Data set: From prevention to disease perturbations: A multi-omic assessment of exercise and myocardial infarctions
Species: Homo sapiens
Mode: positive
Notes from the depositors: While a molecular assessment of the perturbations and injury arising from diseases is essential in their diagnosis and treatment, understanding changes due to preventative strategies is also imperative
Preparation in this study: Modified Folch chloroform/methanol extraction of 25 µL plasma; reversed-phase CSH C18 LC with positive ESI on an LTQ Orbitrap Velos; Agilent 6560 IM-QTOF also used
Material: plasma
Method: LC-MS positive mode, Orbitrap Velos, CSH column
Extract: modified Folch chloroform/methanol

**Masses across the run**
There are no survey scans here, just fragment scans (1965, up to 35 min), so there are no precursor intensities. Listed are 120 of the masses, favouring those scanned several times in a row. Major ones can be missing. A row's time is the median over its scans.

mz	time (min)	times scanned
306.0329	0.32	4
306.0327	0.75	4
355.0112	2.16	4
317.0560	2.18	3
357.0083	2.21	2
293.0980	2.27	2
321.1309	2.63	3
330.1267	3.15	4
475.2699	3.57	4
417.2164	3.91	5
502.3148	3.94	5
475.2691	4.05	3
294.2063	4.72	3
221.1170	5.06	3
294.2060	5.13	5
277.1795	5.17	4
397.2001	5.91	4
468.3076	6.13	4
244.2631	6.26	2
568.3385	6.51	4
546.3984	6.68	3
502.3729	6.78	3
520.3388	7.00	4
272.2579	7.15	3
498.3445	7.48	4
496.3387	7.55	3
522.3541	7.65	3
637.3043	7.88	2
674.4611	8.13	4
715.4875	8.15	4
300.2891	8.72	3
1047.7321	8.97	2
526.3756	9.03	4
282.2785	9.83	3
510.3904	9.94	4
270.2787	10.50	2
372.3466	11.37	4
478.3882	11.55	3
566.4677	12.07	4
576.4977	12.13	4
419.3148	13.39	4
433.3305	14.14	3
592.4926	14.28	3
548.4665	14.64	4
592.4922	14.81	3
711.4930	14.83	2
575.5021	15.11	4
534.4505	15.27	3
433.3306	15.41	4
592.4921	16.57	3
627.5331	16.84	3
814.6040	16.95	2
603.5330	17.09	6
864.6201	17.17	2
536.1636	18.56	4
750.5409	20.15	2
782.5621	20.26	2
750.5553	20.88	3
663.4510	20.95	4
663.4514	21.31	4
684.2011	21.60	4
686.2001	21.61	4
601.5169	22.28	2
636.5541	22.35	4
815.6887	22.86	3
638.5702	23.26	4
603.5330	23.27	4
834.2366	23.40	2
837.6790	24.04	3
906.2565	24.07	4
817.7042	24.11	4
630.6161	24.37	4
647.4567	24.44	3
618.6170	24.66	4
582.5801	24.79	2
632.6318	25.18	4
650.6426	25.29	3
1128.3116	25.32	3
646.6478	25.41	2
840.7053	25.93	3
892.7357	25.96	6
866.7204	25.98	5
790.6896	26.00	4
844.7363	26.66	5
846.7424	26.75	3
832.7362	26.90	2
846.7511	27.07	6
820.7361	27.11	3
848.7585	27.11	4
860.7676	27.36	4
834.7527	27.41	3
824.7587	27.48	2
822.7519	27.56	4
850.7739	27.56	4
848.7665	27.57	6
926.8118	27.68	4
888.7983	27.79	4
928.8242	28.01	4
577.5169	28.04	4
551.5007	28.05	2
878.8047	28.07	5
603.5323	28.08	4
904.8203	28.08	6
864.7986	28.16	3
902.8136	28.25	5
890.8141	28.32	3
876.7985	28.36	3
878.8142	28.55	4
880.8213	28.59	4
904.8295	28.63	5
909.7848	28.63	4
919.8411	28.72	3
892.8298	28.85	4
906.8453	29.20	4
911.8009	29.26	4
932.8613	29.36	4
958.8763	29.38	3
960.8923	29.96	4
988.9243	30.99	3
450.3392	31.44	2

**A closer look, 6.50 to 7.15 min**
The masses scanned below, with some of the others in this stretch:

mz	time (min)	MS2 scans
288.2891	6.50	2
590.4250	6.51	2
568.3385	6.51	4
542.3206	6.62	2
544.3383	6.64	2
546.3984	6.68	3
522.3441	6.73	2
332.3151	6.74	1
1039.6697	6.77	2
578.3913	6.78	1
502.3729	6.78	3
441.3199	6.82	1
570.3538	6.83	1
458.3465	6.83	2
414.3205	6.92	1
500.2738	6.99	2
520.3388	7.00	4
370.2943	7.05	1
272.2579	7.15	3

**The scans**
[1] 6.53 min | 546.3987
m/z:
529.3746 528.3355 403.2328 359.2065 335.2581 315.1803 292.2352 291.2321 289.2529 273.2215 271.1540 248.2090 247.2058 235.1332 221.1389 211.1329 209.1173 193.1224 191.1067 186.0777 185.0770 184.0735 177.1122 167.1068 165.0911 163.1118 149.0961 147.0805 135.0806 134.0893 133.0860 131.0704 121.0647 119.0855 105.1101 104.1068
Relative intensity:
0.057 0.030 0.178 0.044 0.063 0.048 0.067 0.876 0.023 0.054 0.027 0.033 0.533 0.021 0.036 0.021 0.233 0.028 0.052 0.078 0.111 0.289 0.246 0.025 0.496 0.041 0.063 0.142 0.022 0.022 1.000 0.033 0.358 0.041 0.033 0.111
[M+NH4]+ of C29H52O8; a weak lead is CCCCCCCCCc1ccc(OCCOCCOCCOCCOCCOCCOCCO)cc1 or something close to it.
Assigned peaks:
m/z 529.3746 C29H53O8+
m/z 403.2328 C20H35O8+
m/z 359.2065 C18H31O7+
m/z 315.1803 C16H27O6+
m/z 291.2321 C19H31O2+
m/z 273.2215 C19H29O+
m/z 247.2058 C17H27O+
m/z 209.1173 C12H17O3+
m/z 191.1067 C12H15O2+
m/z 165.0911 C10H13O2+
m/z 163.1118 C11H15O+
m/z 149.0961 C10H13O+
m/z 147.0805 C10H11O+
m/z 121.0647 C8H9O+
m/z 119.0855 C9H11+
Possible structures for C29H52O8 [M+NH4]+ (probability):
CCCCCCCCCc1ccc(OCCOCCOCCOCCOCCOCCOCCO)cc1, p=0.21
CCCCCCC(C)(C)c1ccc(OCCOCCOCCOCCOCCOCCOCCO)cc1, p=0.17
none of these, p=0.62

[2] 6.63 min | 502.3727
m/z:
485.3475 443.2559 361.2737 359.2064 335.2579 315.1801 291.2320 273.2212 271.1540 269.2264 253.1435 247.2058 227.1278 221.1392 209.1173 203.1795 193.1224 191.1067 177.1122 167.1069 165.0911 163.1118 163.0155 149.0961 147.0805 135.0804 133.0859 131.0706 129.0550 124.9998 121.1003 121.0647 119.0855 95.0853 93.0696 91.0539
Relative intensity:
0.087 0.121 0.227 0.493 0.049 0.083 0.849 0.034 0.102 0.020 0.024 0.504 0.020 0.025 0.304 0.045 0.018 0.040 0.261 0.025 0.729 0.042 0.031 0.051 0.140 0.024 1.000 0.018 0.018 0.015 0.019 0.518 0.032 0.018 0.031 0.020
[M+NH4]+ of C27H48O7; a weak lead is CCCCCCCCCc1ccc(OCCOCCOCCOCCOCCOCCO)cc1 or something close to it.
Assigned peaks:
m/z 485.3475 C27H49O7+
m/z 359.2064 C18H31O7+
m/z 315.1801 C16H27O6+
m/z 271.1540 C14H23O5+
m/z 247.2058 C17H27O+
m/z 209.1173 C12H17O3+
m/z 203.1795 C15H23+
m/z 165.0911 C10H13O2+
m/z 163.1118 C11H15O+
m/z 149.0961 C10H13O+
m/z 147.0805 C10H11O+
m/z 121.0647 C8H9O+
Possible structures for C27H48O7 [M+NH4]+ (probability):
CCCCCCCCCc1ccc(OCCOCCOCCOCCOCCOCCO)cc1, p=0.37
CCCCCCC(C)(C)c1ccc(OCCOCCOCCOCCOCCOCCO)cc1, p=0.29
CCC(C)CCC(CC)c1ccc(OCCOCCOCCOCCOCCOCCO)cc1, p=0.04
none of these, p=0.30

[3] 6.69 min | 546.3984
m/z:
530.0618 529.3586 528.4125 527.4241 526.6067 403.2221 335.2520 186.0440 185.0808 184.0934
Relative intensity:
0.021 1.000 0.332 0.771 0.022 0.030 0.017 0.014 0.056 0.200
Ion formula C29H56NO8+; adduct and structure open. This scan alone may not settle the call. Some main peaks are unassigned, so the spectrum may be mixed.

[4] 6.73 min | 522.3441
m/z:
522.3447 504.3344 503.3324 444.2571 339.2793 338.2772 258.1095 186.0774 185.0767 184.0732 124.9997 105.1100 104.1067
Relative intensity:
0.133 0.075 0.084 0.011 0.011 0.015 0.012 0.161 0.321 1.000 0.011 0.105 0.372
Tentatively the lipid LPC 18:2 (C26H50NO7P, [M+H]+). The selected precursor is its M+2 isotope peak.

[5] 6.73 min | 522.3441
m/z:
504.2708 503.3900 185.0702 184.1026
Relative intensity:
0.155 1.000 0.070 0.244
Tentative composition C26H51NO7P+. The selected precursor is its M+2 isotope peak.

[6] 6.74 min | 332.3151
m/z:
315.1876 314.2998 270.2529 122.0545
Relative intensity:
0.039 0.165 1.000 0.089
Tentative composition C19H42NO3+.

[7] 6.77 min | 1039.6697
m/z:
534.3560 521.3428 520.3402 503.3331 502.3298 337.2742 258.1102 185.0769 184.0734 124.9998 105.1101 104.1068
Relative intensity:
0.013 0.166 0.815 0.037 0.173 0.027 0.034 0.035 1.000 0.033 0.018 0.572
Tentative composition C52H101N2O14P2+. Class: Glycerophospholipids.
Assigned peaks:
m/z 184.0734 C5H15NO4P+
m/z 104.1068 C5H14NO+

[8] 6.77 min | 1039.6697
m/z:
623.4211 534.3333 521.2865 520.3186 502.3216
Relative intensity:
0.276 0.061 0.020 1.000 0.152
Tentative composition C52H101N2O14P2+. This scan alone may not settle the call. Some main peaks are unassigned, so the spectrum may be mixed.

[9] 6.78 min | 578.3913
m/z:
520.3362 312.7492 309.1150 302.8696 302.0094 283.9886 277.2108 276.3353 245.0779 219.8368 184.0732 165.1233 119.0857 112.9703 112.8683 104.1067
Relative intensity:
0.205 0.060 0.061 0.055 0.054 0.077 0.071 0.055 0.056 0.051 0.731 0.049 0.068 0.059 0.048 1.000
Low-mass fragments fit 119.0857 C9H11+, 104.1067 C5H14NO+. Commonly read as 104.1067 (choline), though other structures fit. Formula: undetermined. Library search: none.

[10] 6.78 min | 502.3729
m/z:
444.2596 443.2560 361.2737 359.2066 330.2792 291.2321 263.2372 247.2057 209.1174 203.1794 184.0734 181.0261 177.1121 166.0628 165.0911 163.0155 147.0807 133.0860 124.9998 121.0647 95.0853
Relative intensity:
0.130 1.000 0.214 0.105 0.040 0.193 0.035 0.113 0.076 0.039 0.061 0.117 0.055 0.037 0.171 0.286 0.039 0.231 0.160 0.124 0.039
Tentative composition C27H52NO7+.

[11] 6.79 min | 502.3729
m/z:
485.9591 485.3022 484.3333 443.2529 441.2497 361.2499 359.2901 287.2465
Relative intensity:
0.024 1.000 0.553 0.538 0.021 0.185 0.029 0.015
Tentative composition C27H52NO7+. This scan alone may not settle the call. Some main peaks are unassigned, so the spectrum may be mixed.

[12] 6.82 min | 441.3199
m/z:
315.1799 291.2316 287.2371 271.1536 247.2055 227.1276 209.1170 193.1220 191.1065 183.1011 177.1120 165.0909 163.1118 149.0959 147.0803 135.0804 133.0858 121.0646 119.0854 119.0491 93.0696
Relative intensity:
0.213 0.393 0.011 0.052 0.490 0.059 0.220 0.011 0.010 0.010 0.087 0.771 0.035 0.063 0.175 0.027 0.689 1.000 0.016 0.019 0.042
C25H45O6+; most likely C25H44O6 as [M+H]+. No structure assigned. Class: Benzene and substituted derivatives.
Assigned peaks:
m/z 315.1799 C16H27O6+
m/z 291.2316 C19H31O2+
m/z 271.1536 C14H23O5+
m/z 247.2055 C17H27O+
m/z 227.1276 C12H19O4+
m/z 209.1170 C12H17O3+
m/z 165.0909 C10H13O2+
m/z 149.0959 C10H13O+
m/z 147.0803 C10H11O+
m/z 121.0646 C8H9O+
m/z 93.0696 C7H9+
Possible structures for C25H44O6 [M+H]+ (probability):
CCCCCCC(C)(C)c1ccc(OCCOCCOCCOCCOCCO)cc1, p=0.23
CCCCCCCCCc1ccc(OCCOCCOCCOCCOCCO)cc1, p=0.22
none of these, p=0.55

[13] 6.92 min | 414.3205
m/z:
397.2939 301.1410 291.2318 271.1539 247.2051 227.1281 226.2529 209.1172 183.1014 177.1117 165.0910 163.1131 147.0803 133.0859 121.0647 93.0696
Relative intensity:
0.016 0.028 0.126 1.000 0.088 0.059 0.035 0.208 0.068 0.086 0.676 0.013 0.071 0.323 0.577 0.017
C23H44NO5+; most likely C23H40O5 as [M+NH4]+. No structure assigned.
Assigned peaks:
m/z 271.1539 C14H23O5+
m/z 227.1281 C12H19O4+
m/z 209.1172 C12H17O3+
m/z 183.1014 C10H15O3+
m/z 165.0910 C10H13O2+
m/z 147.0803 C10H11O+
m/z 121.0647 C8H9O+

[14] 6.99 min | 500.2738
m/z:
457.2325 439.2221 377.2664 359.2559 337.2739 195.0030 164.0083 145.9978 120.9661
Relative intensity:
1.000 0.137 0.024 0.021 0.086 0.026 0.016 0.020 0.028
Tentatively the lipid LPE 18:2 (C23H44NO7P, [M+Na]+).
Assigned peaks:
m/z 457.2325 C21H39NaO7P+
m/z 439.2221 C21H37NaO6P+
m/z 337.2739 C21H37O3+

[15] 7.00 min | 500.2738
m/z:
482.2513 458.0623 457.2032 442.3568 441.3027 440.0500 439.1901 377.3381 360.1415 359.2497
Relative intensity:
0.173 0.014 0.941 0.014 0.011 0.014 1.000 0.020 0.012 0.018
Ion formula C23H44NNaO7P+; adduct and structure open. This scan alone may not settle the call. Some main peaks are unassigned, so the spectrum may be mixed.

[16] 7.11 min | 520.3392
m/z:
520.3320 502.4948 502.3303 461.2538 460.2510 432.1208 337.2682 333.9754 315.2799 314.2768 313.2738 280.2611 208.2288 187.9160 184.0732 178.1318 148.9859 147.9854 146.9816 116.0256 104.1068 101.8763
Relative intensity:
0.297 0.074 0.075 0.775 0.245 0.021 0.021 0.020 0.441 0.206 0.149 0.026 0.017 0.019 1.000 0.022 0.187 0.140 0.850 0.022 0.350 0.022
Tentatively the lipid LPC 18:2 (C26H50NO7P, [M+H]+).

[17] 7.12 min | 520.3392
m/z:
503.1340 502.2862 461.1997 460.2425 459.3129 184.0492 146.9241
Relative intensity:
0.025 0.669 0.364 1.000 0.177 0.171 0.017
Ion formula C26H51NO7P+; adduct and structure open. This scan alone may not settle the call. Some main peaks are unassigned, so the spectrum may be mixed.

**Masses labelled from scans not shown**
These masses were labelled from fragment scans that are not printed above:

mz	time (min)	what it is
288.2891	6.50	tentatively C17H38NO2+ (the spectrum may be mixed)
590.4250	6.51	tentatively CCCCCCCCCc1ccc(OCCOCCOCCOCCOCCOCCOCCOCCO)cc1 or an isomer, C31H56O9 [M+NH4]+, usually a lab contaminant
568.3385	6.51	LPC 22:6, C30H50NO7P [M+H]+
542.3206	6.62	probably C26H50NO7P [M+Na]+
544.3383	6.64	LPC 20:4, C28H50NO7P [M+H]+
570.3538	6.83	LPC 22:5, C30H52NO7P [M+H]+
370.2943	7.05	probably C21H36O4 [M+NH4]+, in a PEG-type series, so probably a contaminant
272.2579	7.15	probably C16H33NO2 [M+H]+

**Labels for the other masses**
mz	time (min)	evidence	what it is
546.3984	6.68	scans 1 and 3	tentatively CCCCCCCCCc1ccc(OCCOCCOCCOCCOCCOCCOCCO)cc1 or an isomer, C29H52O8 [M+NH4]+, usually a lab contaminant
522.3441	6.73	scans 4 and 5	perhaps an isotope peak of C26H51NO7P+
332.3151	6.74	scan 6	tentatively C19H42NO3+
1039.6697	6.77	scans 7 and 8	tentatively C52H101N2O14P2+
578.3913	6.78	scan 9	not assigned
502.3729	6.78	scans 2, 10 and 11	tentatively CCCCCCCCCc1ccc(OCCOCCOCCOCCOCCOCCO)cc1 or an isomer, C27H48O7 [M+NH4]+, usually a lab contaminant
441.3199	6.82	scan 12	probably C25H44O6 [M+H]+
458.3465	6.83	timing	probably [M+NH4]+ of the molecule that gives 441.3199 (C25H44O6)
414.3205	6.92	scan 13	probably C23H40O5 [M+NH4]+, in a PEG-type series, so probably a contaminant
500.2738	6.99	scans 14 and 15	tentatively LPE 18:2, C23H44NO7P [M+Na]+
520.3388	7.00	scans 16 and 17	tentatively LPC 18:2, C26H50NO7P [M+H]+

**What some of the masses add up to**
- At 6.82 min, 2 masses probably come from one molecule, C25H44O6: 441.3199 [M+H]+ and 458.3465 [M+NH4]+.